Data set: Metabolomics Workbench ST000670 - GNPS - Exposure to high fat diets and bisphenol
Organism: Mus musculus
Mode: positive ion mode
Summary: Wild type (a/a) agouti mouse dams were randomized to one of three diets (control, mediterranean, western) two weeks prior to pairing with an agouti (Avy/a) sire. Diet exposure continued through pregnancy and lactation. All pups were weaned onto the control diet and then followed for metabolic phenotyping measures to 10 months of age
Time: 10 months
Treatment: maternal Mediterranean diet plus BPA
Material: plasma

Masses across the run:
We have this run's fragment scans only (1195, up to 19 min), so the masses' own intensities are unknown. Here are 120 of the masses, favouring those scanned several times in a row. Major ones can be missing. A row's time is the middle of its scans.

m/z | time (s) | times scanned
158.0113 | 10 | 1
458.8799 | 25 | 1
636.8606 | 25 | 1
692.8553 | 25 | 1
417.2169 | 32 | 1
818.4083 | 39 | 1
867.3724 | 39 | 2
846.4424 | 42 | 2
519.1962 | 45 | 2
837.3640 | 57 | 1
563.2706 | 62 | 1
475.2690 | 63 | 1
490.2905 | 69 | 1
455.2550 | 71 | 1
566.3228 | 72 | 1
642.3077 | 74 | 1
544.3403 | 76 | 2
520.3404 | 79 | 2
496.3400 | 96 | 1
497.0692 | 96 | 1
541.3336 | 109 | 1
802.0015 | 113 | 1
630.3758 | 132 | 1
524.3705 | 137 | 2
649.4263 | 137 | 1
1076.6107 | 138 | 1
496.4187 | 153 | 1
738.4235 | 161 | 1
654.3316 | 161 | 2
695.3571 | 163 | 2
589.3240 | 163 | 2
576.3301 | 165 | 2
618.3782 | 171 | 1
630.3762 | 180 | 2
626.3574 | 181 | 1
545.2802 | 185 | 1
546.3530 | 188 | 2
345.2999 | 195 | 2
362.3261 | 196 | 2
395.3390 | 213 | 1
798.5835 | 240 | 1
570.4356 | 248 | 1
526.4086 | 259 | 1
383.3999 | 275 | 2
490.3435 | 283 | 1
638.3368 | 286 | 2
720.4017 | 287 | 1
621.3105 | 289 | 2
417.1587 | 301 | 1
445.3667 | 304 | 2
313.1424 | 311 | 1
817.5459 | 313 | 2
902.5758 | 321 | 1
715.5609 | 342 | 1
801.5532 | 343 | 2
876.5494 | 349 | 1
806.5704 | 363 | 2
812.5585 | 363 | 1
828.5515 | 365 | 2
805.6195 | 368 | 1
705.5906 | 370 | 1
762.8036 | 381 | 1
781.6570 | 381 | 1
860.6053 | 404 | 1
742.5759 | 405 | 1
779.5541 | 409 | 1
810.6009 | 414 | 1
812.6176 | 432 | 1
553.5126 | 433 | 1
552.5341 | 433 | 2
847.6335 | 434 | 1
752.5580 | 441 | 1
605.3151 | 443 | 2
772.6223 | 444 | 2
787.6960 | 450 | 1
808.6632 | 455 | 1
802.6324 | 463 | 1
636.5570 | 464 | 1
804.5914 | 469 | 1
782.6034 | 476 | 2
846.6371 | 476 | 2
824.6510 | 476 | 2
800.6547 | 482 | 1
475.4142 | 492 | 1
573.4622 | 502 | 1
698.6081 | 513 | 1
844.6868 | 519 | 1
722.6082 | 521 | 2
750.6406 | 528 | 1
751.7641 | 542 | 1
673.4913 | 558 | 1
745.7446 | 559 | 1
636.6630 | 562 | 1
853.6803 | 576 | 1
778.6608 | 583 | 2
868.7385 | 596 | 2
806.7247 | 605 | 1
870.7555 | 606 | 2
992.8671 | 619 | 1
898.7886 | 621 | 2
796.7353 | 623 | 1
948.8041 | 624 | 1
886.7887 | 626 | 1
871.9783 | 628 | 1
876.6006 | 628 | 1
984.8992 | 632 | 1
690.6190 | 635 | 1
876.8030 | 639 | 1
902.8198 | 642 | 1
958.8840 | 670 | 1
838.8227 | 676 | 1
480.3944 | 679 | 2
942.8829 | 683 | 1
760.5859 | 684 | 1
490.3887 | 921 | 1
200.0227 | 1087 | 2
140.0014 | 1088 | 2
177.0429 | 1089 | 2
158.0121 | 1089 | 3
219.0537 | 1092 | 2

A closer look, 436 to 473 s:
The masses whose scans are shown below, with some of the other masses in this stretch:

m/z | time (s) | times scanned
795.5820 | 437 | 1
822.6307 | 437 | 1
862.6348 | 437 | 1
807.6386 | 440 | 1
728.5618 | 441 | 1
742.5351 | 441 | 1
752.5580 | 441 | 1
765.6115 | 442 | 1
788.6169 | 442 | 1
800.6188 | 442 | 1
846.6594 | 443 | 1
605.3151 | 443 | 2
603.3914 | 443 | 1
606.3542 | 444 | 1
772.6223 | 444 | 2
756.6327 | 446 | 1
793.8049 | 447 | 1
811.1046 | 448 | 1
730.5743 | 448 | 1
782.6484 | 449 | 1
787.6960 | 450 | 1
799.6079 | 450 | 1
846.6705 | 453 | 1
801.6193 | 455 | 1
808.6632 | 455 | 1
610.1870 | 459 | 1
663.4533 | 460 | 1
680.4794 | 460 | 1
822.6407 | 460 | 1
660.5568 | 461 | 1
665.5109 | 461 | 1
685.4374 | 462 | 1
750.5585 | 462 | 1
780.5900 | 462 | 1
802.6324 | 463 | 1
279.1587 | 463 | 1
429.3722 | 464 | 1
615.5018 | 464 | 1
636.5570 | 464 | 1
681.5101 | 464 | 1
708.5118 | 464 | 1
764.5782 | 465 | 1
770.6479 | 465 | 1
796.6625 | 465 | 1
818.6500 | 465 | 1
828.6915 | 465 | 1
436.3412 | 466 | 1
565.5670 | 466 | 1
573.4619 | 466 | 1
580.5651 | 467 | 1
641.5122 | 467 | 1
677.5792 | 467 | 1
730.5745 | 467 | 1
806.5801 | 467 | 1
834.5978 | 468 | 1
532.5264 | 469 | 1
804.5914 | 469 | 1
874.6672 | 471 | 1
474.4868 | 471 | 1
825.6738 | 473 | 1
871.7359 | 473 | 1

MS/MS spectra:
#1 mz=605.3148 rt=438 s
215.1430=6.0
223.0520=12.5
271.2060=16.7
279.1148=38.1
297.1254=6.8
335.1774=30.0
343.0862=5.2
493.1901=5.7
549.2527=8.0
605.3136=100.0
C33H50O6P2, [M+H]+: Bis (2,4-di-tert-butylphenyl) pentaerythritol diphosphite or an isomer (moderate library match). CC(C)(C)c1ccc(OP2OCC3(CO2)COP(Oc2ccc(C(C)(C)C)cc2C(C)(C)C)OC3)c(C(C)(C)C)c1.
Peak formulas, by exact mass: m/z 605.3136 C33H51O6P2+ (precursor); m/z 335.1774 C19H28O3P+; m/z 279.1148 C15H20O3P+; m/z 271.2060 C19H27O+; m/z 223.0520 C11H12O3P+; m/z 215.1430 C15H19O+

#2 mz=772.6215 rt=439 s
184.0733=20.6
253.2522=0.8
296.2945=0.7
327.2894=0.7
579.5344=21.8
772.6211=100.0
ether phosphatidylcholine; PC O-36:2; C44H86NO7P; [M+H]+.
Peak formulas, by exact mass: m/z 772.6211 C44H87NO7P+ (precursor); m/z 579.5344 C37H71O4+; m/z 184.0733 C5H15NO4P+

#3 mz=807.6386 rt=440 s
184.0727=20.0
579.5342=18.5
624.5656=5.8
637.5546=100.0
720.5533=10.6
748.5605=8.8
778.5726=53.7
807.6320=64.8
Probably SM 40:2;O2, C45H89N2O6P, as [M+Na]+.
Peak formulas, by exact mass: m/z 807.6320 C45H89N2NaO6P+ (precursor); m/z 748.5605 C42H80NNaO6P+ (C3H9N lost)

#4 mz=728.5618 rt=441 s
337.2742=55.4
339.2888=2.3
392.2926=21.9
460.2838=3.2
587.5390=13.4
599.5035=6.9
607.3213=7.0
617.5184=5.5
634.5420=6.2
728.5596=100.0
Composition C41H79NO7P+; not identified further.
Peak formulas, by exact mass: m/z 728.5596 C41H79NO7P+ (precursor); m/z 599.5035 C39H67O4+; m/z 587.5390 C39H71O3+; m/z 460.2838 C23H43NO6P+; m/z 339.2888 C21H39O3+; m/z 337.2742 C21H37O3+

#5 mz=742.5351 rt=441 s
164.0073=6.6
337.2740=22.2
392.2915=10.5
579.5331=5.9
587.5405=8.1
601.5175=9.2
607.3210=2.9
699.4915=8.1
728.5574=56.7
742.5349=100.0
Ion formula probably C39H78NNaO8P+. Class: Glycerophospholipids. This scan alone may not settle the call.
Peak formulas, by exact mass: m/z 742.5349 C39H78NNaO8P+ (precursor); m/z 699.4915 C37H73NaO8P+ (C2H5N lost); m/z 601.5175 C37H70NaO4+; m/z 337.2740 C21H37O3+; m/z 164.0073 C2H8NNaO4P+

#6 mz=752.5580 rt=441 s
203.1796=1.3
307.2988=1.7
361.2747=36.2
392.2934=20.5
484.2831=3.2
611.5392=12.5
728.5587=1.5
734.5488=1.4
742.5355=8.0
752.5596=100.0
[M+H]+ of PE O-38:5, C43H78NO7P.
Peak formulas, by exact mass: m/z 752.5596 C43H79NO7P+ (precursor); m/z 611.5392 C41H71O3+; m/z 484.2831 C25H43NO6P+; m/z 361.2747 C23H37O3+; m/z 307.2988 C21H39O+

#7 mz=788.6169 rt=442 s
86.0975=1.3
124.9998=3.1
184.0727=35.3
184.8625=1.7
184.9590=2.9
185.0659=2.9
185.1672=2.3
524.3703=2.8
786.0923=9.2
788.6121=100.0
phosphatidylcholine; PC 36:1; C44H86NO8P; [M+H]+.
Peak formulas, by exact mass: m/z 788.6121 C44H87NO8P+ (precursor); m/z 524.3703 C26H55NO7P+; m/z 184.0727 C5H15NO4P+; m/z 124.9998 C2H6O4P+

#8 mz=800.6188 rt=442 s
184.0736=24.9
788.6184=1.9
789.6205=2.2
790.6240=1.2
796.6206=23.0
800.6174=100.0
Ion formula probably C45H87NO8P+.
Peak formulas, by exact mass: m/z 800.6174 C45H87NO8P+ (precursor); m/z 184.0736 C5H15NO4P+

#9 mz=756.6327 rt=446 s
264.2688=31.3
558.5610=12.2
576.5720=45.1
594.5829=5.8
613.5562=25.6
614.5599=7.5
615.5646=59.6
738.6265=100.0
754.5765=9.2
hexosylceramide; HexCer 18:1;O2/20:0; C44H85NO8; [M+H]+.
Peak formulas, by exact mass: m/z 738.6265 C44H84NO7+ (H2O lost); m/z 613.5562 C41H73O3+; m/z 594.5829 C38H76NO3+; m/z 576.5720 C38H74NO2+; m/z 558.5610 C38H72NO+; m/z 264.2688 C18H34N+

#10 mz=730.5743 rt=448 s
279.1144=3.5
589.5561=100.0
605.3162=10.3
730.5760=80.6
Ion formula probably C41H81NO7P+.
Peak formulas, by exact mass: m/z 730.5760 C41H81NO7P+ (precursor); m/z 589.5561 C39H73O3+

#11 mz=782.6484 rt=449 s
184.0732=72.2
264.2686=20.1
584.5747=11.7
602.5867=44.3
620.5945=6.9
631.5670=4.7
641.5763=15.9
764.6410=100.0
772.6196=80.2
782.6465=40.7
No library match. Formula: undetermined. Neutral losses: H2O to 764.6410, C6H12O6 to 602.5867.

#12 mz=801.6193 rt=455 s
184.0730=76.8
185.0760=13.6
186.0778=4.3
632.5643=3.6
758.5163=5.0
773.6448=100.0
Ion formula probably C45H87NO8P+. What was isolated is the M+1 isotope of that ion.

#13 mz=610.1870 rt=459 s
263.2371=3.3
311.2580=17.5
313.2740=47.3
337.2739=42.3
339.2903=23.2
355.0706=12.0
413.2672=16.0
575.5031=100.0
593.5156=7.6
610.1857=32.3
Reads as siloxane background ion. This scan alone may not settle the call.

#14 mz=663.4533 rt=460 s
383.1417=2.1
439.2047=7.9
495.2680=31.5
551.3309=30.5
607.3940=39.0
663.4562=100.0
Neutral formula C42H63O4P ([M+H]+); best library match Tris(2,4-di-tert-butylphenyl)phosphate, SMILES c1(C(C)(C)C)ccc(OP(=O)(Oc2ccc(C(C)(C)C)cc2C(C)(C)C)Oc2ccc(C(C)(C)C)cc2C(C)(C)C)c(C(C)(C)C)c1.
Peak formulas, by exact mass: m/z 663.4562 C42H64O4P+ (precursor); m/z 607.3940 C38H56O4P+ (C4H8 lost); m/z 551.3309 C34H48O4P+; m/z 495.2680 C30H40O4P+; m/z 439.2047 C26H32O4P+; m/z 383.1417 C22H24O4P+

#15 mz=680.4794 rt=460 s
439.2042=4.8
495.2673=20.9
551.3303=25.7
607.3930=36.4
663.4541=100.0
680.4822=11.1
Comes out with scan 14, and together they fit one molecule, C42H63O4P, as [M+H]+ there and [M+NH4]+ here. [M+NH4]+ of C42H63O4P, probably Tris(2,4-di-tert-butylphenyl)phosphate, CC(C)(C)c1ccc(OP(=O)(Oc2ccc(C(C)(C)C)cc2C(C)(C)C)Oc2ccc(C(C)(C)C)cc2C(C)(C)C)c(C(C)(C)C)c1.
Candidates for C42H63O4P [M+NH4]+, with the chance of each: Tris(2,4-di-tert-butylphenyl)phosphate, CC(C)(C)c1ccc(OP(=O)(Oc2ccc(C(C)(C)C)cc2C(C)(C)C)Oc2ccc(C(C)(C)C)cc2C(C)(C)C)c(C(C)(C)C)c1 0.73; tris(3,5-ditert-butylphenyl) phosphate, CC(C)(C)c1cc(OP(=O)(Oc2cc(C(C)(C)C)cc(C(C)(C)C)c2)Oc2cc(C(C)(C)C)cc(C(C)(C)C)c2)cc(C(C)(C)C)c1 0.04; none of these 0.23
Peak formulas, by exact mass: m/z 680.4822 C42H67NO4P+ (precursor); m/z 663.4541 C42H64O4P+ (NH3 lost); m/z 607.3930 C38H56O4P+ (C4H11N lost); m/z 551.3303 C34H48O4P+; m/z 495.2673 C30H40O4P+; m/z 439.2042 C26H32O4P+

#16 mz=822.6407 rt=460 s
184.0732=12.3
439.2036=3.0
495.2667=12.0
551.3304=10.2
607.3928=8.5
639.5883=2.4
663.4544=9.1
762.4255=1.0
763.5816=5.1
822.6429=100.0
Level 3: PC O-40:5 | C48H88NO7P | [M+H]+.
Peak formulas, by exact mass: m/z 822.6429 C48H89NO7P+ (precursor); m/z 184.0732 C5H15NO4P+

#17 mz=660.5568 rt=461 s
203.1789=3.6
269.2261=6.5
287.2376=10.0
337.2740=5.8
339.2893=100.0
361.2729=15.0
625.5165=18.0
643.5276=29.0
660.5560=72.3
DG 18:1_20:4, C41H70O5, [M+NH4]+; diacylglycerol by its class-specific fragments. Chain lengths come from the fragments; sn-positions and double-bond positions are open.
Peak formulas, by exact mass: m/z 660.5560 C41H74NO5+ (precursor); m/z 643.5276 C41H71O5+ (NH3 lost); m/z 625.5165 C41H69O4+ (H2O + NH3 lost); m/z 361.2729 C23H37O3+; m/z 339.2893 C21H39O3+; m/z 337.2740 C21H37O3+; m/z 287.2376 C20H31O+; m/z 269.2261 C20H29+

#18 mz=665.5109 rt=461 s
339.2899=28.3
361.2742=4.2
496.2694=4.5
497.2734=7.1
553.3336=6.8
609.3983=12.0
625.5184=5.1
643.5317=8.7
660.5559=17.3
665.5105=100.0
Elutes with scan 17, and together they fit one molecule, C41H70O5, as [M+NH4]+ there and [M+Na]+ here. The ion is then C41H70NaO5+.

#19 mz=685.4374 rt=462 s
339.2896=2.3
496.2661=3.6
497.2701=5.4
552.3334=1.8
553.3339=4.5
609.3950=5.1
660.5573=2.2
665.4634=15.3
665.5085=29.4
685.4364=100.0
Comes out with scan 14, and together they fit one molecule, C42H63O4P, as [M+H]+ there and [M+Na]+ here. That would make the ion C42H63NaO4P+.

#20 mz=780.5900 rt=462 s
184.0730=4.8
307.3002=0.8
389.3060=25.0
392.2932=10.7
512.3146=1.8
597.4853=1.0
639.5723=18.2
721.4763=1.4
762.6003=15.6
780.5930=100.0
Composition C45H83NO7P+; not identified further. Class: Glycerophospholipids.
Peak formulas, by exact mass: m/z 780.5930 C45H83NO7P+ (precursor); m/z 639.5723 C43H75O3+; m/z 512.3146 C27H47NO6P+; m/z 389.3060 C25H41O3+; m/z 184.0730 C5H15NO4P+

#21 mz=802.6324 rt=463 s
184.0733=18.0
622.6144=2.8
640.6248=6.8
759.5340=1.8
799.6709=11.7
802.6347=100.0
Level 3: PC 37:1 | C45H88NO8P | [M+H]+.
Peak formulas, by exact mass: m/z 802.6347 C45H89NO8P+ (precursor); m/z 640.6248 C40H82NO4+; m/z 622.6144 C40H80NO3+; m/z 184.0733 C5H15NO4P+

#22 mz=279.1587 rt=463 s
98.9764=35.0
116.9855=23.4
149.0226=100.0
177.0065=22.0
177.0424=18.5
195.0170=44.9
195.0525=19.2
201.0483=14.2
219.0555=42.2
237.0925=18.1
Likely formula C16H22O4 ([M+H]+, ion C16H23O4+). Some main peaks are unassigned, so the spectrum may be mixed.

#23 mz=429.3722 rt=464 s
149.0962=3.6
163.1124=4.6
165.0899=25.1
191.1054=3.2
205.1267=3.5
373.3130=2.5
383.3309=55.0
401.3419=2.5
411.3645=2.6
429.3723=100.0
Composition C29H49O2+; not identified further. This scan alone may not settle the call.
Candidates for C29H48O2 [M+H]+, with the chance of each: Cc1c(C)c2c(c(C)c1O)CCC(C)(C=CCC(C)CCCC(C)CCCC(C)C)O2 0.23; none of these 0.77
Peak formulas, by exact mass: m/z 429.3723 C29H49O2+ (precursor); m/z 411.3645 C29H47O+ (H2O lost); m/z 401.3419 C27H45O2+ (C2H4 lost); m/z 383.3309 C27H43O+ (C2H6O lost); m/z 163.1124 C11H15O+; m/z 149.0962 C10H13O+

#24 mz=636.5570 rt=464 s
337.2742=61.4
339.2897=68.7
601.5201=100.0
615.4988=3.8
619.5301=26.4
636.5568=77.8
Fragments are those of a diacylglycerol. Mass fits DG 18:1_18:2, C39H70O5, as [M+NH4]+.
Peak formulas, by exact mass: m/z 636.5568 C39H74NO5+ (precursor); m/z 619.5301 C39H71O5+ (NH3 lost); m/z 601.5201 C39H69O4+ (H2O + NH3 lost); m/z 339.2897 C21H39O3+; m/z 337.2742 C21H37O3+

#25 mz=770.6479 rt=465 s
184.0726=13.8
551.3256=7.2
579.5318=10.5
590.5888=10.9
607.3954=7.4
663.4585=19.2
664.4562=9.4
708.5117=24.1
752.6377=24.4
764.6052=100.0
Ion formula probably C45H88NO8+. Some main peaks are unassigned, so the spectrum may be mixed.

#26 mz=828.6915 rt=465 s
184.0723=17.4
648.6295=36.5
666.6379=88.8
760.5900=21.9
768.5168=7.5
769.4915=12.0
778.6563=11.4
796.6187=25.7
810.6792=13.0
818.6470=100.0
Composition C48H94NO9+; not identified further.
Peak formulas, by exact mass: m/z 810.6792 C48H92NO8+ (H2O lost); m/z 778.6563 C47H88NO7+; m/z 666.6379 C42H84NO4+; m/z 648.6295 C42H82NO3+

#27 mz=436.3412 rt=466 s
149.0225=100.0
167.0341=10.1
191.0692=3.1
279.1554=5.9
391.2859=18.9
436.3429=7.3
Likely formula C26H42O4 ([M+NH4]+, ion C26H46NO4+). This scan alone may not settle the call.
Peak formulas, by exact mass: m/z 436.3429 C26H46NO4+ (precursor); m/z 391.2859 C24H39O4+ (C2H7N lost); m/z 167.0341 C8H7O4+; m/z 149.0225 C8H5O3+

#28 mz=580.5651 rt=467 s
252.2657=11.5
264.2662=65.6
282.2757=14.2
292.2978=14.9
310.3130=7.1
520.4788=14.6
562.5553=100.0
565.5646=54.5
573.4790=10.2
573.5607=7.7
Composition C37H74NO3+; not identified further. This scan alone may not settle the call.

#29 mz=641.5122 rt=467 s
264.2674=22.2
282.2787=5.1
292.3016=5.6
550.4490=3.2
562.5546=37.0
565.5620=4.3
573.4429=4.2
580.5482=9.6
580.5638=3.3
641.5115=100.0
Elutes with scan 24, and the two masses fit one molecule, C39H70O5, as [M+NH4]+ there and [M+Na]+ here. So this ion is probably C39H70NaO5+.

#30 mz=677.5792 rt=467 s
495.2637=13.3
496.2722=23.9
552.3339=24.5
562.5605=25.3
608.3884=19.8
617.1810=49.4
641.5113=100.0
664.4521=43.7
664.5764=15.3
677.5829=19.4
Ion formula probably C41H77N2O5+. This scan alone may not settle the call. Some main peaks are unassigned, so the spectrum may be mixed.

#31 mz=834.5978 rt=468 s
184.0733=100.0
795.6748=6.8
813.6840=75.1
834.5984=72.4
Fragments are those of a phosphatidylcholine. Mass fits PC 40:6, C48H84NO8P, as [M+H]+.
Peak formulas, by exact mass: m/z 834.5984 C48H85NO8P+ (precursor); m/z 184.0733 C5H15NO4P+

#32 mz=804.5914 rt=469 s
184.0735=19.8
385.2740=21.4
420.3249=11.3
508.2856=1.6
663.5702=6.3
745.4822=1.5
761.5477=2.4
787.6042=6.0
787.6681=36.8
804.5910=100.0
Composition C47H83NO7P+; not identified further.
Peak formulas, by exact mass: m/z 804.5910 C47H83NO7P+ (precursor); m/z 761.5477 C45H78O7P+ (C2H5N lost); m/z 508.2856 C27H43NO6P+; m/z 184.0735 C5H15NO4P+

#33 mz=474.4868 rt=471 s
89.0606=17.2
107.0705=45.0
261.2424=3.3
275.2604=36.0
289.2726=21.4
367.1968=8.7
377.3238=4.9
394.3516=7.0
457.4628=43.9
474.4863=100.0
Ion formula probably C29H64NO3+.
Candidates for C29H60O3 [M+NH4]+, with the chance of each: 1-[2-(2-dodecoxyethoxy)ethoxy]tridecane, CCCCCCCCCCCCCOCCOCCOCCCCCCCCCCCC 0.43; CCCCCCCCCCCCCCCCCCCCCCCCCOCCOCCO (in silico) 0.03; none of these 0.54
Peak formulas, by exact mass: m/z 474.4863 C29H64NO3+ (precursor); m/z 457.4628 C29H61O3+ (NH3 lost); m/z 289.2726 C17H37O3+; m/z 261.2424 C15H33O3+; m/z 107.0705 C4H11O3+

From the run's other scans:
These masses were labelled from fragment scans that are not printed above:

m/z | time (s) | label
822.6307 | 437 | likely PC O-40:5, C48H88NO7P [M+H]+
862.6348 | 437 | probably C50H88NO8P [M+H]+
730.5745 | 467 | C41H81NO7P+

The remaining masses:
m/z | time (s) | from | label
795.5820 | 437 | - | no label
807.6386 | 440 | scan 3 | likely SM 40:2;O2, C45H89N2O6P [M+Na]+
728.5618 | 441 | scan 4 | C41H79NO7P+
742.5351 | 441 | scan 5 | tentatively C39H78NNaO8P+
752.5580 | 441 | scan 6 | PE O-38:5, C43H78NO7P [M+H]+
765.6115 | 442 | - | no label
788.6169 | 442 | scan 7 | PC 36:1, C44H86NO8P [M+H]+
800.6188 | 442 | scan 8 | tentatively C45H87NO8P+
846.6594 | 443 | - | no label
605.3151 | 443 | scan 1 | tentatively Bis (2,4-di-tert-butylphenyl) pentaerythritol diphosphite or an isomer, C33H50O6P2 [M+H]+, usually a lab contaminant
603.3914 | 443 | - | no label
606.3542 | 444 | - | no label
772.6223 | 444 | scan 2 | PC O-36:2, C44H86NO7P [M+H]+
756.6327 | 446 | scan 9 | HexCer 18:1;O2/20:0, C44H85NO8 [M+H]+
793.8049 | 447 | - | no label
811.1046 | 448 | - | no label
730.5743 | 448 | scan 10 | tentatively C41H81NO7P+
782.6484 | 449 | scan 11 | no label
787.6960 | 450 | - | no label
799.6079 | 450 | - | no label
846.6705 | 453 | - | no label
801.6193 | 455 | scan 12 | perhaps an isotope peak of C45H87NO8P+
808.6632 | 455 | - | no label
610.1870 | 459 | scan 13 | probably a siloxane background ion
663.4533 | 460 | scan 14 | putatively Tris(2,4-di-tert-butylphenyl)phosphate, C42H63O4P [M+H]+, usually a lab contaminant
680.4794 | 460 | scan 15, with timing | probably [M+NH4]+ of the molecule that gives 663.4533 (putatively Tris(2,4-di-tert-butylphenyl)phosphate), usually a lab contaminant
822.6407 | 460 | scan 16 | PC O-40:5, C48H88NO7P [M+H]+
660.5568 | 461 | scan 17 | DG 18:1_20:4, C41H70O5 [M+NH4]+
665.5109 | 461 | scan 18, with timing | probably [M+Na]+ of the molecule that gives 660.5568 (DG 18:1_20:4)
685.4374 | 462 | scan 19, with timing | probably [M+Na]+ of the molecule that gives 663.4533 (putatively Tris(2,4-di-tert-butylphenyl)phosphate), usually a lab contaminant
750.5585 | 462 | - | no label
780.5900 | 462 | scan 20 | C45H83NO7P+
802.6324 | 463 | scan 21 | PC 37:1, C45H88NO8P [M+H]+
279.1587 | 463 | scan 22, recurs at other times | probably C16H22O4 [M+H]+ (the spectrum may be mixed) (perhaps background, or a peak's tail)
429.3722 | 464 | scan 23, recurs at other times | probably C29H49O2+ (perhaps background, or a peak's tail)
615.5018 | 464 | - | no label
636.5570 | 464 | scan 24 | DG 18:1_18:2, C39H70O5 [M+NH4]+
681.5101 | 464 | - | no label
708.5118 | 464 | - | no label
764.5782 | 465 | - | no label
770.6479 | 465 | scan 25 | tentatively C45H88NO8+ (the spectrum may be mixed)
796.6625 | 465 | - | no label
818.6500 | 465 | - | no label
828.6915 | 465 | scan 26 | C48H94NO9+
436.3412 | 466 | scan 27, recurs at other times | probably C26H42O4 [M+NH4]+ (perhaps background, or a peak's tail)
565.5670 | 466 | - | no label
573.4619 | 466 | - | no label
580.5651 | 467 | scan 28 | probably C37H74NO3+
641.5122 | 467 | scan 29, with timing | probably [M+Na]+ of the molecule that gives 636.5570 (DG 18:1_18:2)
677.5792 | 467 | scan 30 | tentatively C41H77N2O5+ (the spectrum may be mixed)
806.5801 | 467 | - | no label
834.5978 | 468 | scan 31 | PC 40:6, C48H84NO8P [M+H]+
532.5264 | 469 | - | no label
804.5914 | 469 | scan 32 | C47H83NO7P+
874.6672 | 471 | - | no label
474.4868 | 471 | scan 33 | tentatively C29H64NO3+
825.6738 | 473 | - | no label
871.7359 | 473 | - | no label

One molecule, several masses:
- At 460 s, 3 masses probably come from one molecule, putatively Tris(2,4-di-tert-butylphenyl)phosphate (C42H63O4P), usually a lab contaminant: 663.4533 [M+H]+, 685.4374 [M+Na]+ and 680.4794 [M+NH4]+.
- At 461 s, 2 masses probably come from one molecule, DG 18:1_20:4 (C41H70O5): 660.5568 [M+NH4]+ and 665.5109 [M+Na]+.
- At 464 s, 2 masses probably come from one molecule, DG 18:1_18:2 (C39H70O5): 636.5570 [M+NH4]+ and 641.5122 [M+Na]+.